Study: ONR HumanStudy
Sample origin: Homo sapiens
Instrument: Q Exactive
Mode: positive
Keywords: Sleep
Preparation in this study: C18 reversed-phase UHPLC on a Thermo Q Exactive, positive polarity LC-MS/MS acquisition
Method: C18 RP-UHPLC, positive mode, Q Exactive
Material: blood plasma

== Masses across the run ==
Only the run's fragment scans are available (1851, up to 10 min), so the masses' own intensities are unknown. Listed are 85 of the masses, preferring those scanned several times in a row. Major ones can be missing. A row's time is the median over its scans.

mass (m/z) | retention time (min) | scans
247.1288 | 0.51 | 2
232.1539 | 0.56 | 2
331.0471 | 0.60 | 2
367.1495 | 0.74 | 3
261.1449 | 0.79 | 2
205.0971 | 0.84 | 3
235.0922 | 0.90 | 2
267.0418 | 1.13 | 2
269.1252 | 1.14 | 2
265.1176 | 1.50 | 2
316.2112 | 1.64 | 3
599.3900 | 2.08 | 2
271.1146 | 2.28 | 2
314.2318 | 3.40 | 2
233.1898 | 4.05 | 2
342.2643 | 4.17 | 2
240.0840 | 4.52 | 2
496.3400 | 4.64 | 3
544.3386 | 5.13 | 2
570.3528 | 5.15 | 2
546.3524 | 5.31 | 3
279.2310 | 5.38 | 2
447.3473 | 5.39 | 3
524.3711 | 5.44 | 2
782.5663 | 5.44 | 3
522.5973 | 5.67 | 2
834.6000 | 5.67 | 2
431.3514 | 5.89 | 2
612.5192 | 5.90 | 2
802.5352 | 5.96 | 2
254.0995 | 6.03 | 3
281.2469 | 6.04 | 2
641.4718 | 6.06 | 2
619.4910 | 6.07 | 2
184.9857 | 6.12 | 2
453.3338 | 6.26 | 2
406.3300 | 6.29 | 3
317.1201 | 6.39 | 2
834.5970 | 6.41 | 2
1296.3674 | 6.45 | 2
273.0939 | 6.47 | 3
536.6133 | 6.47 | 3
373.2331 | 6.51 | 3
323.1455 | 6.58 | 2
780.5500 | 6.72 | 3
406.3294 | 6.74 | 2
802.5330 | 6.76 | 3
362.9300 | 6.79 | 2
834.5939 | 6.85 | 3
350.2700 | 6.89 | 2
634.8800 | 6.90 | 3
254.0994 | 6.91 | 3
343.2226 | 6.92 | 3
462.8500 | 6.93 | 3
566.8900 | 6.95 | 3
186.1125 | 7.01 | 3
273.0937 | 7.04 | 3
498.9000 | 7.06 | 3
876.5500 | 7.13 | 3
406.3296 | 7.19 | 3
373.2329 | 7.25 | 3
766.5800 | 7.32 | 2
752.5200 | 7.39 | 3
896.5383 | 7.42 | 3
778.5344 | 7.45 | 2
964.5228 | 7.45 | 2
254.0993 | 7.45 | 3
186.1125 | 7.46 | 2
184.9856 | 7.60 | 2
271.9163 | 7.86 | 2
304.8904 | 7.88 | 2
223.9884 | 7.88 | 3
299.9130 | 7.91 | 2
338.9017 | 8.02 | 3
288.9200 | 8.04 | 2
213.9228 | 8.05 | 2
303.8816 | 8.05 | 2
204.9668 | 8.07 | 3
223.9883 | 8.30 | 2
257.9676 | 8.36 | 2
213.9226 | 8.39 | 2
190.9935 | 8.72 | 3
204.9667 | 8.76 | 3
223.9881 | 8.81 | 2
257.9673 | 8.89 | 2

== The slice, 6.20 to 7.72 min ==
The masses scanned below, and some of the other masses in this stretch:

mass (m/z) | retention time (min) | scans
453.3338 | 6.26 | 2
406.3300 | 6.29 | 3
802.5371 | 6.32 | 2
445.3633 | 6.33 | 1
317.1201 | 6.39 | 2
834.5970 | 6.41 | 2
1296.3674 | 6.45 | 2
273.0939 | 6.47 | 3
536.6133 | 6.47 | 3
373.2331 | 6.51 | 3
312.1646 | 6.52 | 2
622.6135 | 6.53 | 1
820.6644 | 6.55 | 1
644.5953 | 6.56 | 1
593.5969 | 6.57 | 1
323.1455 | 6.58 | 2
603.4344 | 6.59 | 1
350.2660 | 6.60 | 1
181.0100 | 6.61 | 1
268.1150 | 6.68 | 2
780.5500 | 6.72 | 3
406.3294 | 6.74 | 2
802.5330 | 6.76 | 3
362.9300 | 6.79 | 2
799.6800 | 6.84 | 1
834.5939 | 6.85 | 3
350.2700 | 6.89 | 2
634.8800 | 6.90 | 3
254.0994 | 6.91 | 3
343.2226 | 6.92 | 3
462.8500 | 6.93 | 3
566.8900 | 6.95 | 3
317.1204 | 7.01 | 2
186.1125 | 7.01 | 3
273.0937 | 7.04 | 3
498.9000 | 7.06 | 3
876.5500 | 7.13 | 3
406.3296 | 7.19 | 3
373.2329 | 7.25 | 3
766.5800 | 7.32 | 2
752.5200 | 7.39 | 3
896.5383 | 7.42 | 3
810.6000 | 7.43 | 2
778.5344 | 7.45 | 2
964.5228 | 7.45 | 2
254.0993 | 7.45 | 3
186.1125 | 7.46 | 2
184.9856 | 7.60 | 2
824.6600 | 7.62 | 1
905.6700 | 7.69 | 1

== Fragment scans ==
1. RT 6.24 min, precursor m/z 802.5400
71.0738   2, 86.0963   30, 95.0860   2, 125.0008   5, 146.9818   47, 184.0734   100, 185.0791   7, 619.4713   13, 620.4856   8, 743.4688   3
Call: Best ion formula, uncertain: C44H78NNaO8P+. Confidence 0.87.
Fragment ions:
86.0963 C5H12N+
146.9818 C2H5NaO4P+

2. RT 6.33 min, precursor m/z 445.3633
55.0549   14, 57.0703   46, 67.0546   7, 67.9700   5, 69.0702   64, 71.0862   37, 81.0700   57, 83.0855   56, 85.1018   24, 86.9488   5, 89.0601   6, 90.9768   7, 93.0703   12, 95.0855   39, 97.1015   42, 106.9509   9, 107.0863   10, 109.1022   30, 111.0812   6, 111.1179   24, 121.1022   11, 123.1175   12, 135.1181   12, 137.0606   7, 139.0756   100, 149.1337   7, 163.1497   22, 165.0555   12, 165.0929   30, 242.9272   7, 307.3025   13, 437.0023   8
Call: Best ion formula, uncertain: C29H49O3+. This scan alone may not settle the call. Confidence 0.74.
Fragment ions:
55.0549 C4H7+
57.0703 C4H9+
67.0546 C5H7+
69.0702 C5H9+
71.0862 C5H11+
81.0700 C6H9+
83.0855 C6H11+
85.1018 C6H13+
93.0703 C7H9+
95.0855 C7H11+
97.1015 C7H13+
107.0863 C8H11+
109.1022 C8H13+
111.0812 C7H11O+
111.1179 C8H15+
121.1022 C9H13+
123.1175 C9H15+
137.0606 C8H9O2+
139.0756 C8H11O2+
165.0555 C9H9O3+

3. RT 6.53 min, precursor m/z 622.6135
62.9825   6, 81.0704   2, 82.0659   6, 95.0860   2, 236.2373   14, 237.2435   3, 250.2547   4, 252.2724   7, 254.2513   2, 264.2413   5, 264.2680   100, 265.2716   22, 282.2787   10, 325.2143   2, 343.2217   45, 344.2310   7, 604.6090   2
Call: The fragments point to ceramide: Cer 18:1;O2/22:0, C40H79NO3, [M+H]+. Double-bond positions are not determined.
Fragment ions:
82.0659 C5H8N+
236.2373 C16H30N+
250.2547 C17H32N+
264.2680 C18H34N+
282.2787 C18H36NO+

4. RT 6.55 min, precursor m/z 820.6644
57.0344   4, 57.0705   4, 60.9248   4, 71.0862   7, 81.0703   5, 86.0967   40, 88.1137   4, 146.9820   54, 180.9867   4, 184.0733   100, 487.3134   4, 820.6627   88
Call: Small ions: 86.0967 C5H12N+, 81.0703 C6H9+, 71.0862 C5H11+.

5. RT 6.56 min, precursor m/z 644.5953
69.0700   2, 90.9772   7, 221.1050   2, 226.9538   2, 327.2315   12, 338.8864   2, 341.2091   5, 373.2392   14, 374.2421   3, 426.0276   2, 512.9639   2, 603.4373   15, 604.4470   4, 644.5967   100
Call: Appears at about the same time as scan 3, and the two masses fit one molecule, C40H79NO3, as [M+H]+ there and [M+Na]+ here. That would make the ion C40H79NNaO3+.

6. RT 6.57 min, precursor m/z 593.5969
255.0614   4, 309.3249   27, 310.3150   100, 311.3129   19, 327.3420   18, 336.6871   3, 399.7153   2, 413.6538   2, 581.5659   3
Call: The ion is C38H77N2O2+. This scan alone may not settle the call. Some main peaks are unassigned, so the spectrum may be mixed.

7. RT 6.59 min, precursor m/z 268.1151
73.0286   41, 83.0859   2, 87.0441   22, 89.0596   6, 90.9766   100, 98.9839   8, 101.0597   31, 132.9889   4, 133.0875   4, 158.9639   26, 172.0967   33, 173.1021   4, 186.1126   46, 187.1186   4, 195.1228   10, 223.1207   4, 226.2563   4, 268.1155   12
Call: Small ions: 89.0596 C4H9O2+, 87.0441 C4H7O2+, 73.0286 C3H5O2+.

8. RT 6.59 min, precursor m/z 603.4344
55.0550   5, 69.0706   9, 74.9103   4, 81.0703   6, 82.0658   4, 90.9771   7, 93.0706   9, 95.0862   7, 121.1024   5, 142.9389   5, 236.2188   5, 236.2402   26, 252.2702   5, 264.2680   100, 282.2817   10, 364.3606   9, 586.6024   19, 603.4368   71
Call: Small ions: 95.0862 C7H11+, 93.0706 C7H9+, 81.0703 C6H9+, 69.0706 C5H9+.

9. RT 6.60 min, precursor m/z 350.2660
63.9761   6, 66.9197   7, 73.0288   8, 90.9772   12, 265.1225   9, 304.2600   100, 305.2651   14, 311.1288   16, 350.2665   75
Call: Neutral losses: CH2O2 to 304.2600. Small ions: 73.0288 C3H5O2+.

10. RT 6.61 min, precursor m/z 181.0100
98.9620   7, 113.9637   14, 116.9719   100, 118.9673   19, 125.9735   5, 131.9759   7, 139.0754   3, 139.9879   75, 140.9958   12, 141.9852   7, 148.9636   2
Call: Likely inorganic or metal-containing ion. This scan alone may not settle the call. Confidence 0.77.

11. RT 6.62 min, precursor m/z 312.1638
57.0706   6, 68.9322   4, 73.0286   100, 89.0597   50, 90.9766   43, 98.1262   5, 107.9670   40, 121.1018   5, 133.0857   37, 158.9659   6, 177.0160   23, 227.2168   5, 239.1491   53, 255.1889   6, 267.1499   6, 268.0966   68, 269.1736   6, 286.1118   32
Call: Best ion formula, uncertain: C12H26NO8+. This scan alone may not settle the call. Confidence 0.81.
Candidates for C12H22O8 [M+NH4]+, with the chance of each:
O=COCCOCCOCCOCCOCCOC=O (in silico), p=13%
not listed, p=87%
Fragment ions:
57.0706 C4H9+
73.0286 C3H5O2+
89.0597 C4H9O2+
121.1018 C9H13+
133.0857 C6H13O3+ (C6H13NO5 lost)
239.1491 C10H23O6+ (C2H3NO2 lost)

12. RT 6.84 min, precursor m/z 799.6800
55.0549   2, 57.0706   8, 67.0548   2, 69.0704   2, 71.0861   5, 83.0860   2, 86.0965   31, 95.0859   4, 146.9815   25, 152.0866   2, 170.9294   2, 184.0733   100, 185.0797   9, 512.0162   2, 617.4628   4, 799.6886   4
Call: Small ions: 86.0965 C5H12N+, 57.0706 C4H9+.

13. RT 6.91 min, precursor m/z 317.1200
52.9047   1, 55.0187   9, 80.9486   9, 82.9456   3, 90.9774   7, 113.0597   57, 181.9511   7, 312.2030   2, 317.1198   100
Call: The ion is C12H22NaO8+. Another ion of the same compound would help confirm this. Confidence 0.92.
Fragment ions:
55.0187 C3H3O+
113.0597 C6H9O2+
317.1198 precursor

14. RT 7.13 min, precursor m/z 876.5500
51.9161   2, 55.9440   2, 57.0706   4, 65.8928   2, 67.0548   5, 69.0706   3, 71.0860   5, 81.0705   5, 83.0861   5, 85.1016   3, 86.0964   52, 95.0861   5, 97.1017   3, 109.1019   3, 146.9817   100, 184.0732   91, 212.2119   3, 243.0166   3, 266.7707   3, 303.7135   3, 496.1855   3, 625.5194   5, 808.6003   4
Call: The ion is C50H80NNaO8P+. Confidence 0.92. Class: Glycerophospholipids. Another ion of the same compound would help confirm this.
Fragment ions:
57.0706 C4H9+
67.0548 C5H7+
71.0860 C5H11+
81.0705 C6H9+
83.0861 C6H11+
86.0964 C5H12N+
95.0861 C7H11+
146.9817 C2H5NaO4P+

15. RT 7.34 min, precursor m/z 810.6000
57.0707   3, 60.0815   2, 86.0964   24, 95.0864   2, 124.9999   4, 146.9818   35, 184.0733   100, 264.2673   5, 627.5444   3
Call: The ion is C44H86NNaO8P+. Confidence 0.95.
Fragment ions:
86.0964 C5H12N+
146.9818 C2H5NaO4P+

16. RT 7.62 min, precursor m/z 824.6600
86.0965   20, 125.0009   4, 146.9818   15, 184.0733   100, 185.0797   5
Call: Lipid PC O-40:4 (C48H90NO7P, [M+H]+); chains and positions are not fixed. Confidence 0.91.
Fragment ions:
86.0965 C5H12N+
184.0733 C5H15NO4P+

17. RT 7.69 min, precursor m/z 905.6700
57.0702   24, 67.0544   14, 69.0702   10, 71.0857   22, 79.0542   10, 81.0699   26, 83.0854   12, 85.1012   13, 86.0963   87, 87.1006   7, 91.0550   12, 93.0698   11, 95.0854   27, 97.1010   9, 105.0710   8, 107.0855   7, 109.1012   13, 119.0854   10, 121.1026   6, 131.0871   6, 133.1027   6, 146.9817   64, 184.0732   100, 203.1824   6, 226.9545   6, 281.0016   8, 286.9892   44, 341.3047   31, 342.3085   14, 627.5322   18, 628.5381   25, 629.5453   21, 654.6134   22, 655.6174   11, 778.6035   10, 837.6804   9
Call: Small ions: 119.0854 C9H11+, 109.1012 C8H13+, 107.0855 C8H11+, 105.0710 C8H9+, 97.1010 C7H13+, 95.0854 C7H11+, 93.0698 C7H9+, 91.0550 C7H7+, 86.0963 C5H12N+, 85.1012 C6H13+, 83.0854 C6H11+, 81.0699 C6H9+, 79.0542 C6H7+, 71.0857 C5H11+, 69.0702 C5H9+, 67.0544 C5H7+, 57.0702 C4H9+.

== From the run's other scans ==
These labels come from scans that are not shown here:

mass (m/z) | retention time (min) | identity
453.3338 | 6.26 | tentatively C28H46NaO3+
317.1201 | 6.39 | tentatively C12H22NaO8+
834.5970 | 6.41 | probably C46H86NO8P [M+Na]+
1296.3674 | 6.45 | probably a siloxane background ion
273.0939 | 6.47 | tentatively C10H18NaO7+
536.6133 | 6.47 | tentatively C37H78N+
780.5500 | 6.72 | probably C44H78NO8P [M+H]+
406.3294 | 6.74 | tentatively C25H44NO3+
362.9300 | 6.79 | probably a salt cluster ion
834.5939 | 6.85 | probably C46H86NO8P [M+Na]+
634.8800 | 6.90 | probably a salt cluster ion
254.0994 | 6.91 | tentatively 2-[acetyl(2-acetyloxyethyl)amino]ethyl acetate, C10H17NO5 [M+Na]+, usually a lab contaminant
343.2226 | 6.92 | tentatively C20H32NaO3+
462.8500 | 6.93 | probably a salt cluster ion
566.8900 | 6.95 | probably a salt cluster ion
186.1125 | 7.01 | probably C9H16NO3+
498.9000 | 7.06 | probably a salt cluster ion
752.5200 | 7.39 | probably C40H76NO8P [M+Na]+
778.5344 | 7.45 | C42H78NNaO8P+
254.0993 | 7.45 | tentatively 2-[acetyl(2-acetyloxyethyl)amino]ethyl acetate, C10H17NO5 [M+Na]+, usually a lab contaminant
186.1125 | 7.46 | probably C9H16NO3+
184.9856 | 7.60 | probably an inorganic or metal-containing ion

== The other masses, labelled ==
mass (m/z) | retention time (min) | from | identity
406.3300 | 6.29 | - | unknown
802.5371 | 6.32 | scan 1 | tentatively C44H78NNaO8P+
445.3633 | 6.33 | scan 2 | tentatively C29H49O3+
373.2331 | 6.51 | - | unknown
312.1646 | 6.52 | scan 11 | tentatively C12H26NO8+
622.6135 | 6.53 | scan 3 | Cer 18:1;O2/22:0, C40H79NO3 [M+H]+
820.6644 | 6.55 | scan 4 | unknown
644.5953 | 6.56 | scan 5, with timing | probably [M+Na]+ of the molecule that gives 622.6135 (Cer 18:1;O2/22:0)
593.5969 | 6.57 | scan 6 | probably C38H77N2O2+ (the spectrum may be mixed)
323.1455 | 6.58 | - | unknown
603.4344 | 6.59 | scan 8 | unknown
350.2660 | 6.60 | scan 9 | unknown
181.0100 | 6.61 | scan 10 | probably an inorganic or metal-containing ion
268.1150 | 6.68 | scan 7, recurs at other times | unknown (perhaps background, or a peak's tail)
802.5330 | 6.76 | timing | probably [M+Na]+ of the molecule that gives 780.5500 (C44H78NO8P)
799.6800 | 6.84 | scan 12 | unknown
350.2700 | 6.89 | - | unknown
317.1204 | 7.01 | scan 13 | probably C12H22NaO8+
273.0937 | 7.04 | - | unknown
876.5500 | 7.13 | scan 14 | probably C50H80NNaO8P+
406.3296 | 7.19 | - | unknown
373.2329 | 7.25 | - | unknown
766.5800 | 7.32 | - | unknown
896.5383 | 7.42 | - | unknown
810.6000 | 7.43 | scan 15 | C44H86NNaO8P+
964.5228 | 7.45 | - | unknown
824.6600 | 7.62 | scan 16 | PC O-40:4, C48H90NO7P [M+H]+
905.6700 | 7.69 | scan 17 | unknown

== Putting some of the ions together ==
- At 6.53 min, 2 masses probably come from one molecule, Cer 18:1;O2/22:0 (C40H79NO3): 622.6135 [M+H]+ and 644.5953 [M+Na]+.
- At 6.72 min, 2 masses probably come from one molecule, C44H78NO8P: 780.5500 [M+H]+ and 802.5330 [M+Na]+.